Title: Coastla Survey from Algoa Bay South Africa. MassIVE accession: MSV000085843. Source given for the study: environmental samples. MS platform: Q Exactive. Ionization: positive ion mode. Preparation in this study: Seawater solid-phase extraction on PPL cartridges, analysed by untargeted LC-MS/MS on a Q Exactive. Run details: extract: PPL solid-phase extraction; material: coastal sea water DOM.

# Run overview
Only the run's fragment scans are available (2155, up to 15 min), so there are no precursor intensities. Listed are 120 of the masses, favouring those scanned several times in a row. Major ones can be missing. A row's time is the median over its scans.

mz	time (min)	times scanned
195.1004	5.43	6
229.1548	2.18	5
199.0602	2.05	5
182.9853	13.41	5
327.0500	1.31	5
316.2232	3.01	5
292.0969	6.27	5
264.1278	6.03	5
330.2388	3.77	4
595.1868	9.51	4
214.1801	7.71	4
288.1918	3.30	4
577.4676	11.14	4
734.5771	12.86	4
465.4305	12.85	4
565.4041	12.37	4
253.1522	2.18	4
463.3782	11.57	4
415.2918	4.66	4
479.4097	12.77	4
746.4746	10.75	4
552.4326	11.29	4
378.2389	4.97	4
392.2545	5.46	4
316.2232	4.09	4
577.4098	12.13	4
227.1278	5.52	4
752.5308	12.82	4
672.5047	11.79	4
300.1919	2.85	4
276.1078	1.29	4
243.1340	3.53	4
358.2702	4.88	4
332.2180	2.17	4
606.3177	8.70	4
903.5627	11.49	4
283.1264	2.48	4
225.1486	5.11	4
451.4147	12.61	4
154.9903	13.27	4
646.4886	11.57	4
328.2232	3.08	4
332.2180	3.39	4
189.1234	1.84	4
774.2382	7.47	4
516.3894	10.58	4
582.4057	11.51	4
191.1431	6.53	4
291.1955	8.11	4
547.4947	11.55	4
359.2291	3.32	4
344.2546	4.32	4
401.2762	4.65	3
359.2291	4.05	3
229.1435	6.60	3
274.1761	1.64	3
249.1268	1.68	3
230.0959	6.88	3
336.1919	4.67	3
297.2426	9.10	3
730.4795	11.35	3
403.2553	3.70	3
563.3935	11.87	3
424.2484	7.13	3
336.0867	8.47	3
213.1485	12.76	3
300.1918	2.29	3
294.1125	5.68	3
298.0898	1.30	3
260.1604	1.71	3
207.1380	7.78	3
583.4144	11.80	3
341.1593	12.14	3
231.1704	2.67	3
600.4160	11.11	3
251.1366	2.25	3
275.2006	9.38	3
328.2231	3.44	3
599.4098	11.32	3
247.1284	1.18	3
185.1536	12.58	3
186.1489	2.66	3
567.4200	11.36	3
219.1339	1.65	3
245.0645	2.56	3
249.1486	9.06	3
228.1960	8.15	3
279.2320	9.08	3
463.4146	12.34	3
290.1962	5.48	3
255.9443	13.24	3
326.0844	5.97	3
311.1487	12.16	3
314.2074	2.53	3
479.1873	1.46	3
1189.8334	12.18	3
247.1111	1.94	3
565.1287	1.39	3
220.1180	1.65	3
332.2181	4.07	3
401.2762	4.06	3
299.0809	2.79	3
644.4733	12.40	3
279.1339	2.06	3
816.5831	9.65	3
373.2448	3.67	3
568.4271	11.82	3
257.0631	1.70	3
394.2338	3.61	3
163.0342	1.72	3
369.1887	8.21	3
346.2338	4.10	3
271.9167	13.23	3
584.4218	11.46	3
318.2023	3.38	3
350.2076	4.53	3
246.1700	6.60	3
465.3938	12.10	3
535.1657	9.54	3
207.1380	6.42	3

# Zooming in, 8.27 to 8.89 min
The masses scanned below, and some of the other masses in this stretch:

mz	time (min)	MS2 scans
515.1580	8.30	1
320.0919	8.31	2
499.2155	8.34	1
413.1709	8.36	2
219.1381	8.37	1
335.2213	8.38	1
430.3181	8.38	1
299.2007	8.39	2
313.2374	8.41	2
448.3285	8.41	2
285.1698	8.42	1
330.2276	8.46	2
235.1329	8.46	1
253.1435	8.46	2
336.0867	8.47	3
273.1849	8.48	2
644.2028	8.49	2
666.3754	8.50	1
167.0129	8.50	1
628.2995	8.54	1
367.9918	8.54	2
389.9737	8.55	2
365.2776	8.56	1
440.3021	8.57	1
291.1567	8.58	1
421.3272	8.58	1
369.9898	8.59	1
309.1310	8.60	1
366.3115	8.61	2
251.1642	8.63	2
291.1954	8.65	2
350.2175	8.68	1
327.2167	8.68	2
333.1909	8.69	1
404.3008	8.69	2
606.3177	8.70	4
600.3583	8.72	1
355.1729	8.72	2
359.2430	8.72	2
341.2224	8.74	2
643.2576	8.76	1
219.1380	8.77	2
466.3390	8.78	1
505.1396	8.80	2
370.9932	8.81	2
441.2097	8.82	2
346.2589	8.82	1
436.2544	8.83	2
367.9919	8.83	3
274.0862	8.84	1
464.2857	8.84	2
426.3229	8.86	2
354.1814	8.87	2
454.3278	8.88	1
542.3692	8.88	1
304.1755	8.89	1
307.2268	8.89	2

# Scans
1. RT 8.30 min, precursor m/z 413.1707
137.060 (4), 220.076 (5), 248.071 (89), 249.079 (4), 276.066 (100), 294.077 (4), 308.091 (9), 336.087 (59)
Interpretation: Likely formula C22H21NO6 ([M+NH4]+, ion C22H25N2O6+).
Annotated peaks: 336.087 C19H14NO5+; 248.071 C16H10NO2+; 220.076 C15H10NO+; 137.060 C8H9O2+

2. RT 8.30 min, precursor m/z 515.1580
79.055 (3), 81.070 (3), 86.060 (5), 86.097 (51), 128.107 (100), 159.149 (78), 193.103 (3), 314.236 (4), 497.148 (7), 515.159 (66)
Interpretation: By mass alone: 159.149 C8H19N2O+, 128.107 C7H14NO+, 86.097 C5H12N+. Often a marker: 86.097 (leucine or isoleucine immonium); isomers are possible.

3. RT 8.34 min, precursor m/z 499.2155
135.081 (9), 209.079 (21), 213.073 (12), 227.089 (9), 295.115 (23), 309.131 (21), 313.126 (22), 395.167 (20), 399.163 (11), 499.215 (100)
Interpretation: By mass alone: 135.081 C9H11O+.

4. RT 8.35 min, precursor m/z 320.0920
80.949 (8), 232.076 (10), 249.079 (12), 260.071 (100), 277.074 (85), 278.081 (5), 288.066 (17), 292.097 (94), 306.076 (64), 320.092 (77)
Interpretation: Ion formula C19H14NO4+; adduct and structure open.
Annotated peaks: 320.092 C19H14NO4+ precursor; 306.076 C18H12NO4+ (CH2 lost); 292.097 C18H14NO3+ (CO lost); 288.066 C18H10NO3+ (CH4O lost); 278.081 C17H12NO3+ (C2H2O lost); 277.074 C17H11NO3+•; 260.071 C17H10NO2+ (C2H4O2 lost); 249.079 C16H11NO2+•; 232.076 C16H10NO+ (C3H4O3 lost)

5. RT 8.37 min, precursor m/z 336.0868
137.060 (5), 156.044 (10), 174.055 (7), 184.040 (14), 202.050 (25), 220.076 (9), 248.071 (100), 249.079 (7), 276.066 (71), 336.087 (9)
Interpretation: Ion formula C19H14NO5+; adduct and structure open.
Annotated peaks: 336.087 C19H14NO5+ precursor; 276.066 C17H10NO3+ (C2H4O2 lost); 248.071 C16H10NO2+ (C3H4O3 lost); 220.076 C15H10NO+; 202.050 C11H8NO3+; 184.040 C11H6NO2+; 174.055 C10H8NO2+; 156.044 C10H6NO+

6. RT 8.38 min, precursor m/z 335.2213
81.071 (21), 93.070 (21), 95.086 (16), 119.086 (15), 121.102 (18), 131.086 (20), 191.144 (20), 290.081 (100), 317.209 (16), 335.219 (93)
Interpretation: By mass alone: 131.086 C10H11+, 121.102 C9H13+, 119.086 C9H11+, 95.086 C7H11+, 93.070 C7H9+, 81.071 C6H9+.

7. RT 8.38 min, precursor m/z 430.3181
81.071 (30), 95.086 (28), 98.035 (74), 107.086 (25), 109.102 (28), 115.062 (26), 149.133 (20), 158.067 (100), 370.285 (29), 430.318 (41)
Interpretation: By mass alone: 149.133 C11H17+, 109.102 C8H13+, 107.086 C8H11+, 98.035 C3H4N3O+, 95.086 C7H11+. Formula candidates: C24H40N5O2+, score 0.23.

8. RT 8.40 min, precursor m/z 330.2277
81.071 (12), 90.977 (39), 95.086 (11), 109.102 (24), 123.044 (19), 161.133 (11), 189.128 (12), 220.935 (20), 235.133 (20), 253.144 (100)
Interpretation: Likely formula C17H28O5 ([M+NH4]+, ion C17H32NO5+).
Annotated peaks: 253.144 C14H21O4+; 235.133 C14H19O3+; 161.133 C12H17+; 123.044 C7H7O2+; 109.102 C8H13+; 95.086 C7H11+; 81.071 C6H9+

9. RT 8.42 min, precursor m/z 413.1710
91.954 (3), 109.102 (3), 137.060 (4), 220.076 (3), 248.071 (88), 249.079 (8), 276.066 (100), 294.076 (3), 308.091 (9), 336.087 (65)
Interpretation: Likely formula C22H21NO6 ([M+NH4]+, ion C22H25N2O6+).
Annotated peaks: 336.087 C19H14NO5+; 248.071 C16H10NO2+; 137.060 C8H9O2+

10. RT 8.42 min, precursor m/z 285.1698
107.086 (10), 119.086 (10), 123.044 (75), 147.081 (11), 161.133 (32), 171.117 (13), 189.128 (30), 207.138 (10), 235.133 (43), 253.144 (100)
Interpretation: Likely formula C15H24O5 ([M+H]+, ion C15H25O5+).
Annotated peaks: 253.144 C14H21O4+ (CH4O lost); 235.133 C14H19O3+; 207.138 C13H19O2+ (C2H6O3 lost); 189.128 C13H17O+; 171.117 C13H15+; 161.133 C12H17+; 147.081 C10H11O+; 123.044 C7H7O2+; 119.086 C9H11+; 107.086 C8H11+

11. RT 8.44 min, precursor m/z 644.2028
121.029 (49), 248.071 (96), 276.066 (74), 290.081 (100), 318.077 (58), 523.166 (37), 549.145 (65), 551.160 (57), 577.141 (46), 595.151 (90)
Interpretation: Formula candidates: C37H30N3O8+, score 0.17.

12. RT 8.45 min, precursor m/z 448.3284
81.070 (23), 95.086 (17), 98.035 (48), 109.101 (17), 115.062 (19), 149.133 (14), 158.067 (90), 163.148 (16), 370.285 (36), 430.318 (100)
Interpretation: Best formula C24H41N5O3 as [M+H]+; not identified further.
Annotated peaks: 430.318 C24H40N5O2+ (H2O lost); 370.285 C23H36N3O+ (CH6N2O2 lost); 163.148 C12H19+; 149.133 C11H17+; 109.101 C8H13+; 98.035 C3H4N3O+; 95.086 C7H11+; 81.070 C6H9+

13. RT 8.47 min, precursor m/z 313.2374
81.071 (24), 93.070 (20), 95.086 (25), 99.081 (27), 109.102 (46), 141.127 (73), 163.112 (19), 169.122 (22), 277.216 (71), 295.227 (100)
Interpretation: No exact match. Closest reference: FA 18:2;O ([M+H]+ 297.2424), shifted by +15.9949 (+O). (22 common, 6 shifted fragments) That gives C18H32O4 ([M+H]+). The link is tentative.
Annotated peaks: 295.227 C18H31O3+ (H2O lost); 277.216 C18H29O2+ (2 H2O lost); 169.122 C10H17O2+; 163.112 C11H15O+; 109.102 C8H13+; 99.081 C6H11O+; 95.086 C7H11+; 93.070 C7H9+; 81.071 C6H9+

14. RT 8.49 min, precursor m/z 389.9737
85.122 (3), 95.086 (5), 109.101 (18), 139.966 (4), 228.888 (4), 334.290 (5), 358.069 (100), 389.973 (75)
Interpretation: Ion formula C18H10BrNNaO3+; adduct and structure open. This ion alone may not settle the call. Much of the strong signal is not assigned to this ion.

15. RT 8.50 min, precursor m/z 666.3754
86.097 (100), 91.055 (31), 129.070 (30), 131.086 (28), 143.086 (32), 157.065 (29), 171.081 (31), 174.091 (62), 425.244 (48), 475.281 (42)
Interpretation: By mass alone: 171.081 C12H11O+, 143.086 C11H11+, 131.086 C10H11+, 129.070 C10H9+, 91.055 C7H7+, 86.097 C5H12N+. Often a marker: 91.055 (benzyl or tropylium), 86.097 (leucine or isoleucine immonium); isomers are possible. Formula candidates: C37H52N3O8+, score 0.19.

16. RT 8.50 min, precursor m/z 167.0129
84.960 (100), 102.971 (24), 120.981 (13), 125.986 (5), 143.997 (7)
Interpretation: Likely inorganic or metal-containing ion.

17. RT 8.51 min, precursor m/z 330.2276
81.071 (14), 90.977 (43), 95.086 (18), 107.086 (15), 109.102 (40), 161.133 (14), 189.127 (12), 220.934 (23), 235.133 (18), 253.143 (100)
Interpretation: Likely formula C17H28O5 ([M+NH4]+, ion C17H32NO5+).
Annotated peaks: 253.143 C14H21O4+; 235.133 C14H19O3+; 161.133 C12H17+; 109.102 C8H13+; 107.086 C8H11+; 95.086 C7H11+; 81.071 C6H9+

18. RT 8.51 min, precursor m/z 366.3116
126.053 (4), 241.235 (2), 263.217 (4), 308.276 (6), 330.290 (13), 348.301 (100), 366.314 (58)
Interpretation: Likely formula C21H39N3O2 ([M+H]+, ion C21H40N3O2+).
Structure candidates for C21H39N3O2 [M+H]+, most likely first: C=C(CCC(C)C)C1CCC(C)(O)C2CCC(O)(CCNC(=N)N)C2C1 (in silico), p=0.06; CCCCCCC(O)CCCCCCCCC(=O)NCCc1c[nH]cn1 (in silico), p=0.04; other, p=0.90
Annotated peaks: 366.314 C21H40N3O2+ precursor; 348.301 C21H38N3O+ (H2O lost); 330.290 C21H36N3+ (2 H2O lost)

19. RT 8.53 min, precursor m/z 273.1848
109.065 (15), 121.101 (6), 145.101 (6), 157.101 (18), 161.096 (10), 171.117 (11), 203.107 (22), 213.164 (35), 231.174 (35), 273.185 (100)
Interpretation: Ion formula C18H25O2+; adduct and structure open.
Annotated peaks: 273.185 C18H25O2+ precursor; 231.174 C16H23O+ (C2H2O lost); 213.164 C16H21+ (C2H4O2 lost); 203.107 C13H15O2+ (C5H10 lost); 171.117 C13H15+; 161.096 C11H13O+; 157.101 C12H13+; 145.101 C11H13+; 121.101 C9H13+; 109.065 C7H9O+

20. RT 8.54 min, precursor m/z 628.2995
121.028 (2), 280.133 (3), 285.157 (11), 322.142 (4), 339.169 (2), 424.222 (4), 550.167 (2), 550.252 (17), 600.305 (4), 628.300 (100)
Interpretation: Mass differences fit CO to 600.305. By mass alone: 121.028 C7H5O2+.

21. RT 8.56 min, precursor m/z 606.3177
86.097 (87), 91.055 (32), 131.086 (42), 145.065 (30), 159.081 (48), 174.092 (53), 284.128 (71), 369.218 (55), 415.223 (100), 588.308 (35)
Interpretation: Mass differences fit H2O to 588.308. Formula candidates: C34H44N3O7+, score 0.58. Top candidate: [M+H]+ of C34H43N3O7. If C34H44N3O7+: fragments: 588.308 C34H42N3O6+, 415.223 C23H31N2O5+, 369.218 C22H29N2O3+, 284.128 C17H18NO3+, 174.092 C11H12NO+, 159.081 C11H11O+, 145.065 C10H9O+, 131.086 C10H11+, 91.055 C7H7+, 86.097 C5H12N+.

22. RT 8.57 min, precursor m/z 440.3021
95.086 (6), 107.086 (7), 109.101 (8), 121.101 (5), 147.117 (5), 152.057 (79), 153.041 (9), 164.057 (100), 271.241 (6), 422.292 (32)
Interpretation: Best ion formula, uncertain: C25H38N5O2+.
Annotated peaks: 422.292 C25H36N5O+ (H2O lost); 164.057 C6H6N5O+; 153.041 C5H5N4O2+; 152.057 C5H6N5O+; 147.117 C11H15+; 121.101 C9H13+; 109.101 C8H13+; 107.086 C8H11+; 95.086 C7H11+

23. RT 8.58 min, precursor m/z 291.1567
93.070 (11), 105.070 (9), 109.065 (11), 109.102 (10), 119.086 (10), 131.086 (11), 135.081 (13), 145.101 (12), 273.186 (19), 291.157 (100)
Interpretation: Best ion formula, uncertain: C15H24NaO4+.
Annotated peaks: 291.157 C15H24NaO4+ precursor; 145.101 C11H13+; 135.081 C9H11O+; 131.086 C10H11+; 119.086 C9H11+; 109.102 C8H13+; 109.065 C7H9O+; 105.070 C8H9+; 93.070 C7H9+

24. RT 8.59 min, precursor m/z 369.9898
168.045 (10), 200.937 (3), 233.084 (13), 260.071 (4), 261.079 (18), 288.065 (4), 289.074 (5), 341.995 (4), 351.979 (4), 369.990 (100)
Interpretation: Best ion formula, uncertain: C18H11BrNO3+. What was isolated is the M+2 isotope of that ion.

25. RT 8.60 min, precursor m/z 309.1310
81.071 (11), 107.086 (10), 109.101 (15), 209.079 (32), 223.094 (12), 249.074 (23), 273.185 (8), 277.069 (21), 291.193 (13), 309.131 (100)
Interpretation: Best ion formula, uncertain: C14H22NaO6+.
Annotated peaks: 309.131 C14H22NaO6+ precursor; 249.074 C11H14NaO5+ (C3H8O lost); 223.094 C10H16NaO4+ (C4H6O2 lost); 209.079 C9H14NaO4+; 109.101 C8H13+; 107.086 C8H11+; 81.071 C6H9+

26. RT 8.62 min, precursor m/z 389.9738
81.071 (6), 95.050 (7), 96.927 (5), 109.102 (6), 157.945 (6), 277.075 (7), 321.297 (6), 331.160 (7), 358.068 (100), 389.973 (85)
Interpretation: Ion formula C18H10BrNNaO3+; adduct and structure open. This ion alone may not settle the call. Much of the strong signal is not assigned to this ion.

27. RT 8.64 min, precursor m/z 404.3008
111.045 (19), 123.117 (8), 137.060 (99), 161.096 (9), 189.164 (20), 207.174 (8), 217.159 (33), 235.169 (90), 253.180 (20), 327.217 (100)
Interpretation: Best ion formula, uncertain: C21H42NO6+. This ion alone may not settle the call.
Annotated peaks: 327.217 C18H31O5+; 217.159 C15H21O+; 207.174 C14H23O+; 189.164 C14H21+; 161.096 C11H13O+; 137.060 C8H9O2+; 123.117 C9H15+; 111.045 C6H7O2+

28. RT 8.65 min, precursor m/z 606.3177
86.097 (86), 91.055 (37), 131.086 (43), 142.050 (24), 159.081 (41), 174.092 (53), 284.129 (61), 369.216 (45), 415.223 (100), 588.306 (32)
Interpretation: Formula candidates: C34H44N3O7+, score 0.59. Top candidate: [M+H]+ of C34H43N3O7. If C34H44N3O7+: assigned product ions: 415.223 C23H31N2O5+, 284.129 C17H18NO3+, 174.092 C11H12NO+, 159.081 C11H11O+, 142.050 C6H8NO3+, 131.086 C10H11+, 91.055 C7H7+, 86.097 C5H12N+.

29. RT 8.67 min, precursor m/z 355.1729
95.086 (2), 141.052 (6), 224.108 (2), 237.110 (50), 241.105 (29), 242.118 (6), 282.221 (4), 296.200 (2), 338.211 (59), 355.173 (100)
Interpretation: Best ion formula, uncertain: C16H28NaO7+.
Annotated peaks: 355.173 C16H28NaO7+ precursor; 241.105 C10H18NaO5+; 237.110 C11H18NaO4+; 141.052 C5H10NaO3+

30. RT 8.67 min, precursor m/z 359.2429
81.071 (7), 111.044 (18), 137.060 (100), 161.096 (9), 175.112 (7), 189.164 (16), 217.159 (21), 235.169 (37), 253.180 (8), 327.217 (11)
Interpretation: Best ion formula, uncertain: C19H35O6+.
Annotated peaks: 327.217 C18H31O5+ (CH4O lost); 253.180 C15H25O3+; 189.164 C14H21+; 175.112 C12H15O+; 161.096 C11H13O+; 137.060 C8H9O2+; 111.044 C6H7O2+; 81.071 C6H9+

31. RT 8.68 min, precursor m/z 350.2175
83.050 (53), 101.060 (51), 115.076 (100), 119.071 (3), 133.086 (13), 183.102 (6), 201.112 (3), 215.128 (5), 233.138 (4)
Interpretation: Likely formula C16H28O7 ([M+NH4]+, ion C16H32NO7+).
Annotated peaks: 233.138 C11H21O5+; 215.128 C11H19O4+; 183.102 C10H15O3+; 133.086 C6H13O3+; 115.076 C6H11O2+; 101.060 C5H9O2+; 83.050 C5H7O+

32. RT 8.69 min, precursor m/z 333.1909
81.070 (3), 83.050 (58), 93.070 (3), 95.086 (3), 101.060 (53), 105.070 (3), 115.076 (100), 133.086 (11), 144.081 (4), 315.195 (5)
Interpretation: Elutes with scan 31, and together they fit one molecule, C16H28O7, as [M+NH4]+ there and [M+H]+ here. That would make the ion C16H29O7+.
Annotated peaks: 133.086 C6H13O3+; 115.076 C6H11O2+; 101.060 C5H9O2+; 83.050 C5H7O+

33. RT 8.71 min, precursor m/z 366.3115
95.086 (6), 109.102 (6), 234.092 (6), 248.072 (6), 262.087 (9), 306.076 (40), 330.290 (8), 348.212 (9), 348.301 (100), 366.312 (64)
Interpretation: Best ion formula, uncertain: C21H40N3O2+.
Annotated peaks: 366.312 C21H40N3O2+ precursor; 348.301 C21H38N3O+ (H2O lost); 330.290 C21H36N3+ (2 H2O lost); 109.102 C8H13+; 95.086 C7H11+

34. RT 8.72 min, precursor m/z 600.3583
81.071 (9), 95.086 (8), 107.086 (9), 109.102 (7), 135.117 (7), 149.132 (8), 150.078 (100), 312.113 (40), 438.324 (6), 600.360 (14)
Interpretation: By mass alone: 150.078 C6H8N5+, 149.132 C11H17+, 135.117 C10H15+, 109.102 C8H13+, 107.086 C8H11+, 95.086 C7H11+, 81.071 C6H9+.

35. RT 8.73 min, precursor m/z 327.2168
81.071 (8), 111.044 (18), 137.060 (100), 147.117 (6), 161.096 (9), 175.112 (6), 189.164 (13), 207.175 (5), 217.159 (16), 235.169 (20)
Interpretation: Best ion formula, uncertain: C18H31O5+.
Annotated peaks: 235.169 C15H23O2+ (C3H8O3 lost); 217.159 C15H21O+; 207.175 C14H23O+; 189.164 C14H21+; 175.112 C12H15O+; 161.096 C11H13O+; 147.117 C11H15+; 137.060 C8H9O2+; 111.044 C6H7O2+; 81.071 C6H9+

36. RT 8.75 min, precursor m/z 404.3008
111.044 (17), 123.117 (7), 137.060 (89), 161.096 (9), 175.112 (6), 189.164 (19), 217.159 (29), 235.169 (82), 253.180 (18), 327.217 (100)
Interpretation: Formula candidates: C21H42NO6+, score 0.53. If C21H42NO6+: peaks explained: 327.217 C18H31O5+, 217.159 C15H21O+, 189.164 C14H21+, 175.112 C12H15O+, 161.096 C11H13O+, 137.060 C8H9O2+, 123.117 C9H15+, 111.044 C6H7O2+.

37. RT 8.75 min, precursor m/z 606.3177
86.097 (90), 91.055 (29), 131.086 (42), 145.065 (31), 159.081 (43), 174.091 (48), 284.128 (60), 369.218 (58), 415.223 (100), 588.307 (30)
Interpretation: Likely formula C30H50NO8P ([M+Na]+, ion C30H50NNaO8P+). Class: Glycerophospholipids. This ion alone may not settle the call.
Annotated peaks: 588.307 C30H48NNaO7P+ (H2O lost); 415.223 C19H37NaO6P+; 369.218 C18H35NaO4P+; 284.128 C17H18NO3+; 174.091 C11H12NO+; 159.081 C11H11O+; 145.065 C10H9O+; 131.086 C10H11+; 91.055 C7H7+; 86.097 C5H12N+

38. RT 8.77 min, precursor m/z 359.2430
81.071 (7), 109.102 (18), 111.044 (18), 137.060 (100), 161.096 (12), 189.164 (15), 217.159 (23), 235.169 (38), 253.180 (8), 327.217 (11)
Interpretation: Best ion formula, uncertain: C19H35O6+.
Annotated peaks: 327.217 C18H31O5+ (CH4O lost); 253.180 C15H25O3+; 189.164 C14H21+; 161.096 C11H13O+; 137.060 C8H9O2+; 111.044 C6H7O2+; 109.102 C8H13+; 81.071 C6H9+

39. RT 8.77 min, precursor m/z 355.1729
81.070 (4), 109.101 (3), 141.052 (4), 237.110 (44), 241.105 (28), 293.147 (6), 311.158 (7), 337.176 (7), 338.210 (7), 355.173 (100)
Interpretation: Appears at about the same time as scan 31, and the two masses fit one molecule, C16H28O7, as [M+NH4]+ there and [M+Na]+ here. The ion is then C16H28NaO7+.
Annotated peaks: 355.173 C16H28NaO7+ precursor; 241.105 C10H18NaO5+; 237.110 C11H18NaO4+; 141.052 C5H10NaO3+; 109.101 C8H13+; 81.070 C6H9+

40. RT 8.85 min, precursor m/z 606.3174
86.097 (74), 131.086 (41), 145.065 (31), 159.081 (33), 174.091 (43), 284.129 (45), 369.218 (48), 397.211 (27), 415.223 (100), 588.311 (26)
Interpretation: Best ion formula, uncertain: C30H50NNaO8P+. This ion alone may not settle the call.
Annotated peaks: 415.223 C19H37NaO6P+; 397.211 C19H35NaO5P+; 369.218 C18H35NaO4P+; 284.129 C17H18NO3+; 174.091 C11H12NO+; 159.081 C11H11O+; 145.065 C10H9O+; 131.086 C10H11+; 86.097 C5H12N+

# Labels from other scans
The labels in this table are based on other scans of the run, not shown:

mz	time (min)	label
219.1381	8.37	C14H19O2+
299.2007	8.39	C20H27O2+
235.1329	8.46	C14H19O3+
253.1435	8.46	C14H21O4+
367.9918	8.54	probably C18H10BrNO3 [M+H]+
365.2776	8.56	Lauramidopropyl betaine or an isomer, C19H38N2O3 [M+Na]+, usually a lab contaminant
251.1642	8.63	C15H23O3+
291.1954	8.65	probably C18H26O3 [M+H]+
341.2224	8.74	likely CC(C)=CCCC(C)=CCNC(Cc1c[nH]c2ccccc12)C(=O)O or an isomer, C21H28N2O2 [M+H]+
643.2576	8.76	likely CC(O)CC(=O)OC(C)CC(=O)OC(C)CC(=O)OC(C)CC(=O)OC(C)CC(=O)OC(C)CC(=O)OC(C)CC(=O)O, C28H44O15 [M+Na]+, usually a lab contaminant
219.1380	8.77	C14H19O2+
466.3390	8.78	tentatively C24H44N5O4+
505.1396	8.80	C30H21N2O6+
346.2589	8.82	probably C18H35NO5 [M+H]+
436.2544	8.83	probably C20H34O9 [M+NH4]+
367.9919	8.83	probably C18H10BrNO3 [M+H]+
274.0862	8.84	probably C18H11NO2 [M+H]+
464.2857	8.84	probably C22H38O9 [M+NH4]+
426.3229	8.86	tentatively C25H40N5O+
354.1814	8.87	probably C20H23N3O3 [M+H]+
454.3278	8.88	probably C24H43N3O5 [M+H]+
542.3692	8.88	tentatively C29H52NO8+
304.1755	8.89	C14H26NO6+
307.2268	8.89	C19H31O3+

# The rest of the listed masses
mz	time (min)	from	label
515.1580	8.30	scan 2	unknown
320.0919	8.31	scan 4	C19H14NO4+
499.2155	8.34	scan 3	unknown
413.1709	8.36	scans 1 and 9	probably C22H21NO6 [M+NH4]+
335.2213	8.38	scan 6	unknown
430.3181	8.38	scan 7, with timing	probably [M+H-H2O]+ of the molecule that gives 448.3285 (C24H41N5O3)
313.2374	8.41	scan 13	probably C18H32O4 [M+H]+
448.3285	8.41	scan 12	probably C24H41N5O3 [M+H]+
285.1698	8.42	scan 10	probably C15H24O5 [M+H]+
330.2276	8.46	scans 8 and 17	probably C17H28O5 [M+NH4]+
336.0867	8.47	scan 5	C19H14NO5+
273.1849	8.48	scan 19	C18H25O2+
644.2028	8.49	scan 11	unknown
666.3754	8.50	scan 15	unknown
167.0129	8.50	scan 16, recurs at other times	probably an inorganic or metal-containing ion (perhaps background, or a peak's tail)
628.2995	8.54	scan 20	unknown
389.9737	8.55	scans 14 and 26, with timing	probably [M+Na]+ of the molecule that gives 367.9918 (C18H10BrNO3)
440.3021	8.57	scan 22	tentatively C25H38N5O2+
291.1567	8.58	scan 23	tentatively C15H24NaO4+
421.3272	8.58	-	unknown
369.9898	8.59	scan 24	perhaps an isotope peak of C18H11BrNO3+
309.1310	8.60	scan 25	tentatively C14H22NaO6+
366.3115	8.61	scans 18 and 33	probably C21H39N3O2 [M+H]+
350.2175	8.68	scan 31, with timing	probably [M+NH4]+ of the molecule that gives 333.1909 (C16H28O7)
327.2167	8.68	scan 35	tentatively C18H31O5+
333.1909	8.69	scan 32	probably C16H28O7 [M+H]+
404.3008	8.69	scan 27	tentatively C21H42NO6+
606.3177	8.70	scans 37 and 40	probably C30H50NO8P [M+Na]+
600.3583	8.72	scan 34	unknown
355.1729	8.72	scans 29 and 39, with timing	probably [M+Na]+ of the molecule that gives 333.1909 (C16H28O7)
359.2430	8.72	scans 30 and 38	tentatively C19H35O6+
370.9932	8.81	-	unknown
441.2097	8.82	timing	probably [M+Na]+ of the molecule that gives 436.2544 (C20H34O9)

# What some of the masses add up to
- At 8.41 min, 2 masses probably come from one molecule, C24H41N5O3: 448.3285 [M+H]+ and 430.3181 [M+H-H2O]+.
- At 8.54 min, 2 masses probably come from one molecule, C18H10BrNO3: 367.9918 [M+H]+ and 389.9737 [M+Na]+.
- At 8.69 min, 3 masses probably come from one molecule, C16H28O7: 333.1909 [M+H]+, 355.1729 [M+Na]+ and 350.2175 [M+NH4]+.
- At 8.83 min, 2 masses probably come from one molecule, C20H34O9: 436.2544 [M+NH4]+ and 441.2097 [M+Na]+.